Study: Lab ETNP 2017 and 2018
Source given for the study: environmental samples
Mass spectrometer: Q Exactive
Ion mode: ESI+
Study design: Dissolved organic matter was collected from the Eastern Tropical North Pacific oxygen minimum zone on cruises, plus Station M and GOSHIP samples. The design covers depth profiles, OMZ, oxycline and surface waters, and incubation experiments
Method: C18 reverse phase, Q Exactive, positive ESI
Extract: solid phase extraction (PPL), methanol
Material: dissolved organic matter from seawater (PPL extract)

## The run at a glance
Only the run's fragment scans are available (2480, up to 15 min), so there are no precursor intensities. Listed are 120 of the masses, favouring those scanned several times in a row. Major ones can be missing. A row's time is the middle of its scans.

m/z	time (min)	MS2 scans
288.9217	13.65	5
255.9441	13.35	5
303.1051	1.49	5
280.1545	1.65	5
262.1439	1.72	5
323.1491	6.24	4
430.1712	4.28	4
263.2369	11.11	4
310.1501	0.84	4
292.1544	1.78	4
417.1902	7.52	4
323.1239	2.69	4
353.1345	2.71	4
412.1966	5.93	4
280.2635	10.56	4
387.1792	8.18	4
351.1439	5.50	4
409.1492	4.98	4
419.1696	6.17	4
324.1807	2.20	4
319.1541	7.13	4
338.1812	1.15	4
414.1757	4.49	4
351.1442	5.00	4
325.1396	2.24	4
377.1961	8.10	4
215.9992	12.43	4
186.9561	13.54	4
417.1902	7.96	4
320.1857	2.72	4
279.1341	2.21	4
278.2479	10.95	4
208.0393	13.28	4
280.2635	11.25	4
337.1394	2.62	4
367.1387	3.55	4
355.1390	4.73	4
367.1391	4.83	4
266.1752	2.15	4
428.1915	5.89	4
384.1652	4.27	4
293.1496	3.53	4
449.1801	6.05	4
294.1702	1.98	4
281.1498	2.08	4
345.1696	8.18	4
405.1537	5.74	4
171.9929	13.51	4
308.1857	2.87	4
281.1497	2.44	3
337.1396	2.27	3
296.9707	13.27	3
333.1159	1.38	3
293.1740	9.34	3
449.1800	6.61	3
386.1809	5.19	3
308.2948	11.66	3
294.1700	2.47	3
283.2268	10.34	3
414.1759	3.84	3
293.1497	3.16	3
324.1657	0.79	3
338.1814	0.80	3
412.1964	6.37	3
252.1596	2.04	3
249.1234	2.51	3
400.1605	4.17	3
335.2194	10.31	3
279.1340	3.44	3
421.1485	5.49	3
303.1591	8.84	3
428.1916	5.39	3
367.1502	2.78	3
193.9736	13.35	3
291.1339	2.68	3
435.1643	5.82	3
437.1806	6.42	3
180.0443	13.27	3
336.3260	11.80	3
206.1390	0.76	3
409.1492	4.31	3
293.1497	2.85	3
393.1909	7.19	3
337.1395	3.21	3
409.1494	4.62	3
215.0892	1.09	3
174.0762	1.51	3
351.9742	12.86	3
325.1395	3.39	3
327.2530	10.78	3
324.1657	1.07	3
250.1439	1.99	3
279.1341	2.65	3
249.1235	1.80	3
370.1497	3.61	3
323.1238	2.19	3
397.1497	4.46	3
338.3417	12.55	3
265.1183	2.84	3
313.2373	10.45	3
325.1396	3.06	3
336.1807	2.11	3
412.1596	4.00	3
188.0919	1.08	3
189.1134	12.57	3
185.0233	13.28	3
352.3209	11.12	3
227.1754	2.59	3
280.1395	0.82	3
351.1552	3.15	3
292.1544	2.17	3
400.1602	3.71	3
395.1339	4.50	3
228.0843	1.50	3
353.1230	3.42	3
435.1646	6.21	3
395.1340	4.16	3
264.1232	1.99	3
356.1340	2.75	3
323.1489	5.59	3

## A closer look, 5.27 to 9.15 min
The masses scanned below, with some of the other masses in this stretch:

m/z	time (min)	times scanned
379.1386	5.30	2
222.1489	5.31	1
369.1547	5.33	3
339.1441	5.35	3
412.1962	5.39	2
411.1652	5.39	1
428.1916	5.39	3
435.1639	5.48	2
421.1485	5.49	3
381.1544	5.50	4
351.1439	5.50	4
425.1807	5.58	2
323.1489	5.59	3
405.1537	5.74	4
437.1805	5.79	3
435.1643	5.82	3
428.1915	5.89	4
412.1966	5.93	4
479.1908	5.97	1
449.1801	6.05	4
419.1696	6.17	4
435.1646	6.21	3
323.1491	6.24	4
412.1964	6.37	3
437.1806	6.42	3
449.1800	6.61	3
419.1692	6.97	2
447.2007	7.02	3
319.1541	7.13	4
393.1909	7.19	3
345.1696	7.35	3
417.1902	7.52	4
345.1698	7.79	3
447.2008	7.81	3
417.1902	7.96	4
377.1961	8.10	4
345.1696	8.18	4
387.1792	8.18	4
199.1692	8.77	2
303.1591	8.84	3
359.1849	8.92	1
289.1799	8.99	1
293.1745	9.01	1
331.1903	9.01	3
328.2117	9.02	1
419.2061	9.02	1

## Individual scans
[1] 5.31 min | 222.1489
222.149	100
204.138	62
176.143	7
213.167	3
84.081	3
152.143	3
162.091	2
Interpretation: Composition C13H20NO2+; not identified further. (p = 0.99).
Annotated peaks: 84.081 C5H10N+; 152.143 C10H18N+ loss of C3H2O2; 176.143 C12H18N+ loss of CH2O2; 204.138 C13H18NO+ loss of H2O; 222.149 C13H20NO2+ (precursor)

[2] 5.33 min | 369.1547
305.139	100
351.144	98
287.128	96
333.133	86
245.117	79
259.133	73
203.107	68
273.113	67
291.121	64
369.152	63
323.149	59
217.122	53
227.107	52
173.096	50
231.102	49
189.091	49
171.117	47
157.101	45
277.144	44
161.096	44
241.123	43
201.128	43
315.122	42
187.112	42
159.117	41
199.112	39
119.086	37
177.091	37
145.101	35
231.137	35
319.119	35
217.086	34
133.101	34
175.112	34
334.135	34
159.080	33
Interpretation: Composition C18H25O8+; not identified further. (p = 1.00).
Annotated peaks: 119.086 C9H11+; 133.101 C10H13+; 145.101 C11H13+; 157.101 C12H13+; 159.080 C11H11O+; 159.117 C12H15+; 161.096 C11H13O+; 171.117 C13H15+; 173.096 C12H13O+; 175.112 C12H15O+; 177.091 C11H13O2+; 187.112 C13H15O+; 189.091 C12H13O2+; 199.112 C14H15O+; 201.128 C14H17O+; 203.107 C13H15O2+; 217.086 C13H13O3+; 217.122 C14H17O2+; 227.107 C15H15O2+; 231.102 C14H15O3+; 231.137 C15H19O2+; 241.123 C16H17O2+; 245.117 C15H17O3+; 259.133 C16H19O3+; 273.113 C16H17O4+; 277.144 C16H21O4+ loss of C2H4O4; 287.128 C17H19O4+; 305.139 C17H21O5+ loss of CH2O2 + H2O; 315.122 C18H19O5+ loss of 3 H2O; 319.119 C17H19O6+; 323.149 C17H23O6+ loss of CH2O2; 333.133 C18H21O6+ loss of 2 H2O; 351.144 C18H23O7+ loss of H2O; 369.152 C18H25O8+ (precursor)

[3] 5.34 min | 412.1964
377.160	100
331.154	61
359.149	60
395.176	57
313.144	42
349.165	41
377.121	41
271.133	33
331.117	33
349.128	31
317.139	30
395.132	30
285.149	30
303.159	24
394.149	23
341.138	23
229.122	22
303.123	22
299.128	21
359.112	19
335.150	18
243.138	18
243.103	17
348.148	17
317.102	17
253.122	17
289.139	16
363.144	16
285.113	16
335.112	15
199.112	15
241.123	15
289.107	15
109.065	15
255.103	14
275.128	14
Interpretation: Ion C20H30NO8+, likely [M+NH4]+ of C20H26O8; structure open. (p = 0.96).
Annotated peaks: 109.065 C7H9O+; 199.112 C14H15O+; 229.122 C15H17O2+; 243.138 C16H19O2+; 253.122 C17H17O2+; 271.133 C17H19O3+; 275.128 C16H19O4+; 285.113 C17H17O4+; 285.149 C18H21O3+; 299.128 C18H19O4+; 303.123 C17H19O5+; 303.159 C18H23O4+; 313.144 C19H21O4+; 317.102 C17H17O6+; 317.139 C18H21O5+; 331.117 C18H19O6+; 331.154 C19H23O5+; 335.112 C17H19O7+; 335.150 C18H23O6+ loss of C2H7NO2; 341.138 C20H21O5+; 349.128 C18H21O7+; 349.165 C19H25O6+ loss of CH5NO2; 359.149 C20H23O6+ loss of 2 H2O + NH3; 363.144 C19H23O7+; 377.160 C20H25O7+ loss of H2O + NH3

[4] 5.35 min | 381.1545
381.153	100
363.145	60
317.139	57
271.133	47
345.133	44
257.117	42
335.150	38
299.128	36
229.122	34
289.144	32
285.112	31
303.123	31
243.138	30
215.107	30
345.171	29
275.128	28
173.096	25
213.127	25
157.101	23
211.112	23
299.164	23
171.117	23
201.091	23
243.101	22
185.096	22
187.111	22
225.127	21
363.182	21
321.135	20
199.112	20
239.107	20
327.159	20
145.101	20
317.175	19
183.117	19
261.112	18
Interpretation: Composition C19H25O8+; not identified further. (p = 1.00).
Annotated peaks: 145.101 C11H13+; 157.101 C12H13+; 171.117 C13H15+; 173.096 C12H13O+; 183.117 C14H15+; 185.096 C13H13O+; 187.111 C13H15O+; 199.112 C14H15O+; 201.091 C13H13O2+; 211.112 C15H15O+; 213.127 C15H17O+; 215.107 C14H15O2+; 225.127 C16H17O+; 229.122 C15H17O2+; 239.107 C16H15O2+; 243.101 C15H15O3+; 243.138 C16H19O2+; 257.117 C16H17O3+; 261.112 C15H17O4+; 271.133 C17H19O3+; 275.128 C16H19O4+; 285.112 C17H17O4+; 289.144 C17H21O4+ loss of C2H4O4; 299.128 C18H19O4+; 303.123 C17H19O5+ loss of C2H6O3; 317.139 C18H21O5+ loss of CH2O2 + H2O; 335.150 C18H23O6+ loss of CH2O2; 345.133 C19H21O6+ loss of 2 H2O; 363.145 C19H23O7+ loss of H2O; 381.153 C19H25O8+ (precursor)

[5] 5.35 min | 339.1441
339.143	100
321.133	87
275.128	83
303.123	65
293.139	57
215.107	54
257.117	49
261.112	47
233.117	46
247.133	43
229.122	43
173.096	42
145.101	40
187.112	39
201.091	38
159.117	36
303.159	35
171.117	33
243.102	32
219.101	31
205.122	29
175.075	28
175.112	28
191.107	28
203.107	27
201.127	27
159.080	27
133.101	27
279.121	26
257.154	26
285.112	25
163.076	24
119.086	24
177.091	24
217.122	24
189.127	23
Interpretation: Ion C17H23O7+, likely [M+H]+ of C17H22O7; structure open. (p = 0.96).
Annotated peaks: 119.086 C9H11+; 133.101 C10H13+; 145.101 C11H13+; 159.080 C11H11O+; 159.117 C12H15+; 163.076 C10H11O2+; 171.117 C13H15+; 173.096 C12H13O+; 175.075 C11H11O2+; 175.112 C12H15O+; 177.091 C11H13O2+; 187.112 C13H15O+; 189.127 C13H17O+; 191.107 C12H15O2+; 201.091 C13H13O2+; 201.127 C14H17O+; 203.107 C13H15O2+; 205.122 C13H17O2+; 215.107 C14H15O2+; 217.122 C14H17O2+; 219.101 C13H15O3+; 229.122 C15H17O2+; 233.117 C14H17O3+; 243.102 C15H15O3+; 247.133 C15H19O3+ loss of C2H4O4; 257.117 C16H17O3+; 261.112 C15H17O4+ loss of C2H6O3; 275.128 C16H19O4+ loss of CH2O2 + H2O; 285.112 C17H17O4+ loss of 3 H2O; 293.139 C16H21O5+ loss of CH2O2; 303.123 C17H19O5+ loss of 2 H2O; 321.133 C17H21O6+ loss of H2O; 339.143 C17H23O7+ (precursor)

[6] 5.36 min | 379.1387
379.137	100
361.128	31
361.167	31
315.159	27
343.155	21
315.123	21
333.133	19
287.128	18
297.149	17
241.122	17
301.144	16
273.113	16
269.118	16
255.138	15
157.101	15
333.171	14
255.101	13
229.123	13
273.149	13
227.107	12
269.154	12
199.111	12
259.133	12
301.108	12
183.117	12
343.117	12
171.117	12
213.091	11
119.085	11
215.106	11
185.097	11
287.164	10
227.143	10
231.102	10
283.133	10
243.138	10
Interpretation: Tentative composition C19H23O8+. (p = 0.55).
Annotated peaks: 119.085 C9H11+; 157.101 C12H13+; 171.117 C13H15+; 183.117 C14H15+; 185.097 C13H13O+; 199.111 C14H15O+; 213.091 C14H13O2+; 215.106 C14H15O2+; 227.107 C15H15O2+; 227.143 C16H19O+; 229.123 C15H17O2+; 231.102 C14H15O3+; 241.122 C16H17O2+; 243.138 C16H19O2+; 255.101 C16H15O3+; 255.138 C17H19O2+; 259.133 C16H19O3+; 269.118 C17H17O3+; 273.113 C16H17O4+; 273.149 C17H21O3+; 283.133 C18H19O3+ loss of CH4O5; 287.128 C17H19O4+ loss of C2H4O4; 301.108 C17H17O5+ loss of C2H6O3; 301.144 C18H21O4+ loss of CH2O4; 315.123 C18H19O5+ loss of CH2O2 + H2O; 333.133 C18H21O6+ loss of CH2O2; 343.117 C19H19O6+ loss of 2 H2O; 361.128 C19H21O7+ loss of H2O; 379.137 C19H23O8+ (precursor)

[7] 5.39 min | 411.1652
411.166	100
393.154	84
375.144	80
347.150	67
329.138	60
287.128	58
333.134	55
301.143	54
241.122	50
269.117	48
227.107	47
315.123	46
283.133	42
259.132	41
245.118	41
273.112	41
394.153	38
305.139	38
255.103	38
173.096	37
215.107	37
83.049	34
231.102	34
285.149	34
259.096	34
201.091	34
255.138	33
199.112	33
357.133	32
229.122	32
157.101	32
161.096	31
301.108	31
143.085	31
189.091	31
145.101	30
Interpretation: Composition C20H27O9+; not identified further. (p = 1.00).
Annotated peaks: 83.049 C5H7O+; 143.085 C11H11+; 145.101 C11H13+; 157.101 C12H13+; 161.096 C11H13O+; 173.096 C12H13O+; 189.091 C12H13O2+; 199.112 C14H15O+; 201.091 C13H13O2+; 215.107 C14H15O2+; 227.107 C15H15O2+; 229.122 C15H17O2+; 231.102 C14H15O3+; 241.122 C16H17O2+; 245.118 C15H17O3+; 255.138 C17H19O2+; 259.096 C15H15O4+; 259.132 C16H19O3+; 269.117 C17H17O3+; 273.112 C16H17O4+; 283.133 C18H19O3+; 285.149 C18H21O3+; 287.128 C17H19O4+; 301.108 C17H17O5+; 301.143 C18H21O4+; 305.139 C17H21O5+; 315.123 C18H19O5+; 329.138 C19H21O5+; 333.134 C18H21O6+ loss of C2H6O3; 347.150 C19H23O6+ loss of CH2O2 + H2O; 357.133 C20H21O6+ loss of 3 H2O; 375.144 C20H23O7+ loss of 2 H2O; 393.154 C20H25O8+ loss of H2O; 411.166 C20H27O9+ (precursor)

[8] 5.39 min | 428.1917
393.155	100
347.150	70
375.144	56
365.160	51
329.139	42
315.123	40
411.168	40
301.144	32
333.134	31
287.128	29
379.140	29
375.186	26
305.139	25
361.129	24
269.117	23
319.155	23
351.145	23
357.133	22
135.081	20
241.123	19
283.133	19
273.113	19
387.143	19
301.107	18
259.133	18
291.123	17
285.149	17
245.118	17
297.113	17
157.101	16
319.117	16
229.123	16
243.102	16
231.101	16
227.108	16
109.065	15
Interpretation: Ion C20H30NO9+, likely [M+NH4]+ of C20H26O9; structure open. (p = 0.98).
Annotated peaks: 109.065 C7H9O+; 135.081 C9H11O+; 157.101 C12H13+; 227.108 C15H15O2+; 229.123 C15H17O2+; 231.101 C14H15O3+; 245.118 C15H17O3+; 259.133 C16H19O3+; 269.117 C17H17O3+; 283.133 C18H19O3+; 285.149 C18H21O3+; 287.128 C17H19O4+; 291.123 C16H19O5+; 297.113 C18H17O4+; 301.107 C17H17O5+; 301.144 C18H21O4+; 305.139 C17H21O5+; 315.123 C18H19O5+; 319.117 C17H19O6+; 319.155 C18H23O5+; 329.139 C19H21O5+; 333.134 C18H21O6+; 347.150 C19H23O6+; 351.145 C18H23O7+ loss of C2H7NO2; 357.133 C20H21O6+; 361.129 C19H21O7+; 365.160 C19H25O7+ loss of CH5NO2; 375.144 C20H23O7+ loss of 2 H2O + NH3; 379.140 C19H23O8+; 393.155 C20H25O8+ loss of H2O + NH3

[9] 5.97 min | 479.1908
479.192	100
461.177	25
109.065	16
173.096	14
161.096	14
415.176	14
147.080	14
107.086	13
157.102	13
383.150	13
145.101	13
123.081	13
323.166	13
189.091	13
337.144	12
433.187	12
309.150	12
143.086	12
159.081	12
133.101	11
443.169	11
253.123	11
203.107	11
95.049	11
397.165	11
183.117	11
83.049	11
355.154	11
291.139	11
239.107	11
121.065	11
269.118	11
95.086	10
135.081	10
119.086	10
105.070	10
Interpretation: Tentative composition C24H31O10+. (p = 0.86).
Annotated peaks: 83.049 C5H7O+; 95.049 C6H7O+; 95.086 C7H11+; 105.070 C8H9+; 107.086 C8H11+; 109.065 C7H9O+; 119.086 C9H11+; 121.065 C8H9O+; 123.081 C8H11O+; 133.101 C10H13+; 135.081 C9H11O+; 143.086 C11H11+; 145.101 C11H13+; 147.080 C10H11O+; 157.102 C12H13+; 159.081 C11H11O+; 161.096 C11H13O+; 173.096 C12H13O+; 183.117 C14H15+; 189.091 C12H13O2+; 203.107 C13H15O2+; 239.107 C16H15O2+; 253.123 C17H17O2+; 269.118 C17H17O3+; 309.150 C20H21O3+; 337.144 C21H21O4+; 355.154 C21H23O5+; 383.150 C22H23O6+; 397.165 C23H25O6+; 415.176 C23H27O7+ loss of CH2O2 + H2O; 433.187 C23H29O8+ loss of CH2O2; 479.192 C24H31O10+ (precursor)

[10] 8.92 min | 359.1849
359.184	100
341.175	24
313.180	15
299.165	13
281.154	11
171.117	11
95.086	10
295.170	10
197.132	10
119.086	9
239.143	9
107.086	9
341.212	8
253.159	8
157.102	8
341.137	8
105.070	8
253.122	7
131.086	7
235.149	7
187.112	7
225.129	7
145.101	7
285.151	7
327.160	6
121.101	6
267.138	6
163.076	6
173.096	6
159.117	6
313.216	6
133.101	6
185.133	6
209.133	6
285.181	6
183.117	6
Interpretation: Composition C21H27O5+; not identified further. (p = 1.00).
Annotated peaks: 95.086 C7H11+; 105.070 C8H9+; 107.086 C8H11+; 119.086 C9H11+; 121.101 C9H13+; 131.086 C10H11+; 133.101 C10H13+; 145.101 C11H13+; 157.102 C12H13+; 159.117 C12H15+; 163.076 C10H11O2+; 171.117 C13H15+; 173.096 C12H13O+; 183.117 C14H15+; 185.133 C14H17+; 187.112 C13H15O+; 197.132 C15H17+; 209.133 C16H17+; 235.149 C18H19+; 239.143 C17H19O+; 253.122 C17H17O2+; 253.159 C18H21O+; 267.138 C18H19O2+ loss of C3H8O3; 281.154 C19H21O2+ loss of C2H6O3; 295.170 C20H23O2+ loss of CH2O2 + H2O; 299.165 C19H23O3+ loss of C2H4O2; 313.180 C20H25O3+ loss of CH2O2; 327.160 C20H23O4+ loss of CH4O; 341.175 C21H25O4+ loss of H2O; 359.184 C21H27O5+ (precursor)

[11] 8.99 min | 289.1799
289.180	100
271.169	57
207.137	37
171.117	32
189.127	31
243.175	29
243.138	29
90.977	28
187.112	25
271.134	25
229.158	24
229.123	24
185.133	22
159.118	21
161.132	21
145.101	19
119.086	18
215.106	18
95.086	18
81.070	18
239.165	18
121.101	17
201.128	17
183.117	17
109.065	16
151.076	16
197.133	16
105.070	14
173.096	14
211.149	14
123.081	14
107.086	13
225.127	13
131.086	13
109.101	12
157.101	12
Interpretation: Composition C18H25O3+; not identified further. (p = 1.00).
Annotated peaks: 81.070 C6H9+; 95.086 C7H11+; 105.070 C8H9+; 107.086 C8H11+; 109.065 C7H9O+; 109.101 C8H13+; 119.086 C9H11+; 121.101 C9H13+; 123.081 C8H11O+; 131.086 C10H11+; 145.101 C11H13+; 151.076 C9H11O2+; 157.101 C12H13+; 159.118 C12H15+; 161.132 C12H17+; 171.117 C13H15+; 173.096 C12H13O+; 183.117 C14H15+; 185.133 C14H17+; 187.112 C13H15O+; 189.127 C13H17O+; 197.133 C15H17+ loss of C3H8O3; 201.128 C14H17O+ loss of C4H8O2; 207.137 C13H19O2+ loss of C5H6O; 211.149 C16H19+ loss of C2H6O3; 215.106 C14H15O2+ loss of C4H10O; 225.127 C16H17O+; 229.123 C15H17O2+ loss of C3H8O; 229.158 C16H21O+ loss of C2H4O2; 239.165 C14H23O3+ loss of C4H2; 243.138 C16H19O2+ loss of C2H6O; 243.175 C17H23O+ loss of CH2O2; 271.169 C18H23O2+ loss of H2O; 289.180 C18H25O3+ (precursor)

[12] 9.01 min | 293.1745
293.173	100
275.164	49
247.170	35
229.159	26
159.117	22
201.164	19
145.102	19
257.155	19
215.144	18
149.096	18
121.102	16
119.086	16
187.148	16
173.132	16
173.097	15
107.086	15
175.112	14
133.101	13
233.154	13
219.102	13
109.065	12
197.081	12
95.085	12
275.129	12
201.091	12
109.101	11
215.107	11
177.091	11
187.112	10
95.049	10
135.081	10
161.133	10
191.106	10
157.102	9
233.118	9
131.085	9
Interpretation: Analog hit: parthenolide | C=C1C(=O)OC2C1CCC(C)=CCCC1(C)OC21 | [M+H]+ | delta +44.0262 | +C2H4O. Likely C17H24O4, observed as [M+H]+. The scaffold is a hypothesis.
Annotated peaks: 95.085 C7H11+; 107.086 C8H11+; 109.065 C7H9O+; 109.101 C8H13+; 119.086 C9H11+; 121.102 C9H13+; 131.085 C10H11+; 133.101 C10H13+; 135.081 C9H11O+; 145.102 C11H13+; 149.096 C10H13O+; 157.102 C12H13+; 159.117 C12H15+; 161.133 C12H17+; 175.112 C12H15O+; 177.091 C11H13O2+; 187.112 C13H15O+; 187.148 C14H19+; 191.106 C12H15O2+; 215.107 C14H15O2+; 215.144 C15H19O+ loss of C2H6O3; 219.102 C13H15O3+ loss of C4H10O; 229.159 C16H21O+ loss of CH2O2 + H2O; 233.118 C14H17O3+ loss of C3H8O; 233.154 C15H21O2+ loss of C2H4O2; 247.170 C16H23O2+ loss of CH2O2; 257.155 C17H21O2+ loss of 2 H2O; 275.164 C17H23O3+ loss of H2O; 293.173 C17H25O4+ (precursor)

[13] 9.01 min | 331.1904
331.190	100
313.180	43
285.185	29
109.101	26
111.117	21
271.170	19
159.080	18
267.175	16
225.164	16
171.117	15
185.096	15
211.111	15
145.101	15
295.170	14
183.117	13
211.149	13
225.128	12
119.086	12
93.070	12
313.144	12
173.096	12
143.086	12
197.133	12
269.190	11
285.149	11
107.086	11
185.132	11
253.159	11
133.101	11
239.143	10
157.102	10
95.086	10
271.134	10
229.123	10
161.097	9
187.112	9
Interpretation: Composition C20H27O4+; not identified further. (p = 1.00).
Annotated peaks: 93.070 C7H9+; 95.086 C7H11+; 107.086 C8H11+; 109.101 C8H13+; 111.117 C8H15+; 119.086 C9H11+; 133.101 C10H13+; 143.086 C11H11+; 145.101 C11H13+; 157.102 C12H13+; 159.080 C11H11O+; 161.097 C11H13O+; 171.117 C13H15+; 173.096 C12H13O+; 183.117 C14H15+; 185.096 C13H13O+; 185.132 C14H17+; 187.112 C13H15O+; 197.133 C15H17+; 211.111 C15H15O+; 211.149 C16H19+; 225.128 C16H17O+; 225.164 C17H21+; 229.123 C15H17O2+; 239.143 C17H19O+ loss of C3H8O3; 253.159 C18H21O+ loss of C2H6O3; 267.175 C19H23O+ loss of CH2O2 + H2O; 269.190 C19H25O+ loss of CH2O3; 271.170 C18H23O2+ loss of C2H4O2; 285.149 C18H21O3+ loss of C2H6O; 285.185 C19H25O2+ loss of CH2O2; 295.170 C20H23O2+ loss of 2 H2O; 313.180 C20H25O3+ loss of H2O; 331.190 C20H27O4+ (precursor)

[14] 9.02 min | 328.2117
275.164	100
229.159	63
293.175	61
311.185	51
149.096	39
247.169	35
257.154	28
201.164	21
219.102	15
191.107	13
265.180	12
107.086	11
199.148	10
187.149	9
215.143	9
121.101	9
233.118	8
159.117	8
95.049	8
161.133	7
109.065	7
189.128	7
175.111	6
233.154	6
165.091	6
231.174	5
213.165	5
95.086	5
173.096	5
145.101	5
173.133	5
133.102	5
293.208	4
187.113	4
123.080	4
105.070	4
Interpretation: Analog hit: Isolactarorufin | CC1(C)CC2C(C1)C(C)(O)C13CC1(COC3=O)C2O | [M+NH4]+ | delta +44.0262 | +C2H4O. That gives C17H26O5 ([M+NH4]+). Treat the relationship as a lead only.
Annotated peaks: 95.049 C6H7O+; 95.086 C7H11+; 105.070 C8H9+; 107.086 C8H11+; 109.065 C7H9O+; 121.101 C9H13+; 123.080 C8H11O+; 133.102 C10H13+; 145.101 C11H13+; 149.096 C10H13O+; 159.117 C12H15+; 161.133 C12H17+; 165.091 C10H13O2+; 173.096 C12H13O+; 175.111 C12H15O+; 215.143 C15H19O+; 229.159 C16H21O+; 233.154 C15H21O2+; 247.169 C16H23O2+; 257.154 C17H21O2+; 265.180 C16H25O3+ loss of CH5NO2; 275.164 C17H23O3+ loss of 2 H2O + NH3; 293.175 C17H25O4+ loss of H2O + NH3; 311.185 C17H27O5+ loss of NH3

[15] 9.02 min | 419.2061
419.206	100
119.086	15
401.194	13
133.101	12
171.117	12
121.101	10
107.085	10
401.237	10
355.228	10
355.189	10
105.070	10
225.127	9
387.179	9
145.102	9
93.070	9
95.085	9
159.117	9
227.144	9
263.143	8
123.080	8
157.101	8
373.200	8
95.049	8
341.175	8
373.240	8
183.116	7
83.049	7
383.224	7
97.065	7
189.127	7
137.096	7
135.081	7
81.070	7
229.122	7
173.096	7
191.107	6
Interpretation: Composition C23H31O7+; not identified further. (p = 0.98).
Annotated peaks: 81.070 C6H9+; 83.049 C5H7O+; 93.070 C7H9+; 95.049 C6H7O+; 95.085 C7H11+; 97.065 C6H9O+; 105.070 C8H9+; 107.085 C8H11+; 119.086 C9H11+; 121.101 C9H13+; 123.080 C8H11O+; 133.101 C10H13+; 135.081 C9H11O+; 137.096 C9H13O+; 145.102 C11H13+; 157.101 C12H13+; 159.117 C12H15+; 171.117 C13H15+; 173.096 C12H13O+; 183.116 C14H15+; 189.127 C13H17O+; 191.107 C12H15O2+; 225.127 C16H17O+; 229.122 C15H17O2+; 341.175 C21H25O4+ loss of C2H6O3; 419.206 C23H31O7+ (precursor)

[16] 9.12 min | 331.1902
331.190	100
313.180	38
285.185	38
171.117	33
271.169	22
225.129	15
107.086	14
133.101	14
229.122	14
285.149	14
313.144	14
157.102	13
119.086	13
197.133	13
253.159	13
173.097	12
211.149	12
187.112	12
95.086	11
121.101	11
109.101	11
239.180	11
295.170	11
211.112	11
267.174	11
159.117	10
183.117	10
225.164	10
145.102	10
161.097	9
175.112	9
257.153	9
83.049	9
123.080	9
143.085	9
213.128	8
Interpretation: Composition C20H27O4+; not identified further. (p = 1.00).
Annotated peaks: 83.049 C5H7O+; 95.086 C7H11+; 107.086 C8H11+; 109.101 C8H13+; 119.086 C9H11+; 121.101 C9H13+; 123.080 C8H11O+; 133.101 C10H13+; 143.085 C11H11+; 145.102 C11H13+; 157.102 C12H13+; 159.117 C12H15+; 161.097 C11H13O+; 171.117 C13H15+; 173.097 C12H13O+; 175.112 C12H15O+; 183.117 C14H15+; 187.112 C13H15O+; 197.133 C15H17+; 211.112 C15H15O+; 211.149 C16H19+; 213.128 C15H17O+; 225.164 C17H21+; 229.122 C15H17O2+; 239.180 C18H23+ loss of C2H4O4; 253.159 C18H21O+ loss of C2H6O3; 257.153 C17H21O2+ loss of C3H6O2; 267.174 C19H23O+ loss of CH2O2 + H2O; 271.169 C18H23O2+ loss of C2H4O2; 285.149 C18H21O3+ loss of C2H6O; 285.185 C19H25O2+ loss of CH2O2; 313.180 C20H25O3+ loss of H2O; 331.190 C20H27O4+ (precursor)

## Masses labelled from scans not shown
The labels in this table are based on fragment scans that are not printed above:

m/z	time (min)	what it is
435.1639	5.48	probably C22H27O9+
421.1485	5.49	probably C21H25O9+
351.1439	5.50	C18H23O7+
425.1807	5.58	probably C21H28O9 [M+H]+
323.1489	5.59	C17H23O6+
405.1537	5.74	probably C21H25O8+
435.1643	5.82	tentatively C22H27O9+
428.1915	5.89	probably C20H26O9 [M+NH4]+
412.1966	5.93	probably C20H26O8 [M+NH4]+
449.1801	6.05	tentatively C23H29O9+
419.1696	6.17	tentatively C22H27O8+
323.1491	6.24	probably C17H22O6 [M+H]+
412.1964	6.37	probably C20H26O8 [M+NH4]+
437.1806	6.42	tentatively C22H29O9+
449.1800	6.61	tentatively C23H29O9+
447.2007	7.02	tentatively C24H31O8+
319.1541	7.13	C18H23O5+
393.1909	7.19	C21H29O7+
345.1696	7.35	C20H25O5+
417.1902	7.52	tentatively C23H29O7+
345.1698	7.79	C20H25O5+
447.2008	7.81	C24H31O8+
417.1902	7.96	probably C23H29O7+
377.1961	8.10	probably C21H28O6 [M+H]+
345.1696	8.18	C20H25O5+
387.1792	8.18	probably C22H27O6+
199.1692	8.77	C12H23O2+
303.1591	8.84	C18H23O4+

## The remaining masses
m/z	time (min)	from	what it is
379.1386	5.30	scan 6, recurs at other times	tentatively C19H23O8+ (perhaps background, or a peak's tail)
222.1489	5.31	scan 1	C13H20NO2+
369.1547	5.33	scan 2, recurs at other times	C18H25O8+ (perhaps background, or a peak's tail)
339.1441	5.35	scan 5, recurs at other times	probably C17H22O7 [M+H]+ (perhaps background, or a peak's tail)
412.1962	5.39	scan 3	probably C20H26O8 [M+NH4]+
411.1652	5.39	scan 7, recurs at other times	C20H27O9+ (perhaps background, or a peak's tail)
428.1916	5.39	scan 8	probably C20H26O9 [M+NH4]+
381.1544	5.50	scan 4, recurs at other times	C19H25O8+ (perhaps background, or a peak's tail)
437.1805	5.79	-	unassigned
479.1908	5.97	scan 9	tentatively C24H31O10+
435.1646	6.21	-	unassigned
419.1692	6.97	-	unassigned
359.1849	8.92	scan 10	C21H27O5+
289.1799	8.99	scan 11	C18H25O3+
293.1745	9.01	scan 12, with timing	probably [M+H-H2O]+ of the molecule that gives 328.2117 (C17H26O5)
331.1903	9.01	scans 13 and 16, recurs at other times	C20H27O4+ (perhaps background, or a peak's tail)
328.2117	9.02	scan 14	probably C17H26O5 [M+NH4]+
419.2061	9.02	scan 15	C23H31O7+

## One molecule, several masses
- At 9.02 min, 2 masses probably come from one molecule, C17H26O5: 328.2117 [M+NH4]+ and 293.1745 [M+H-H2O]+.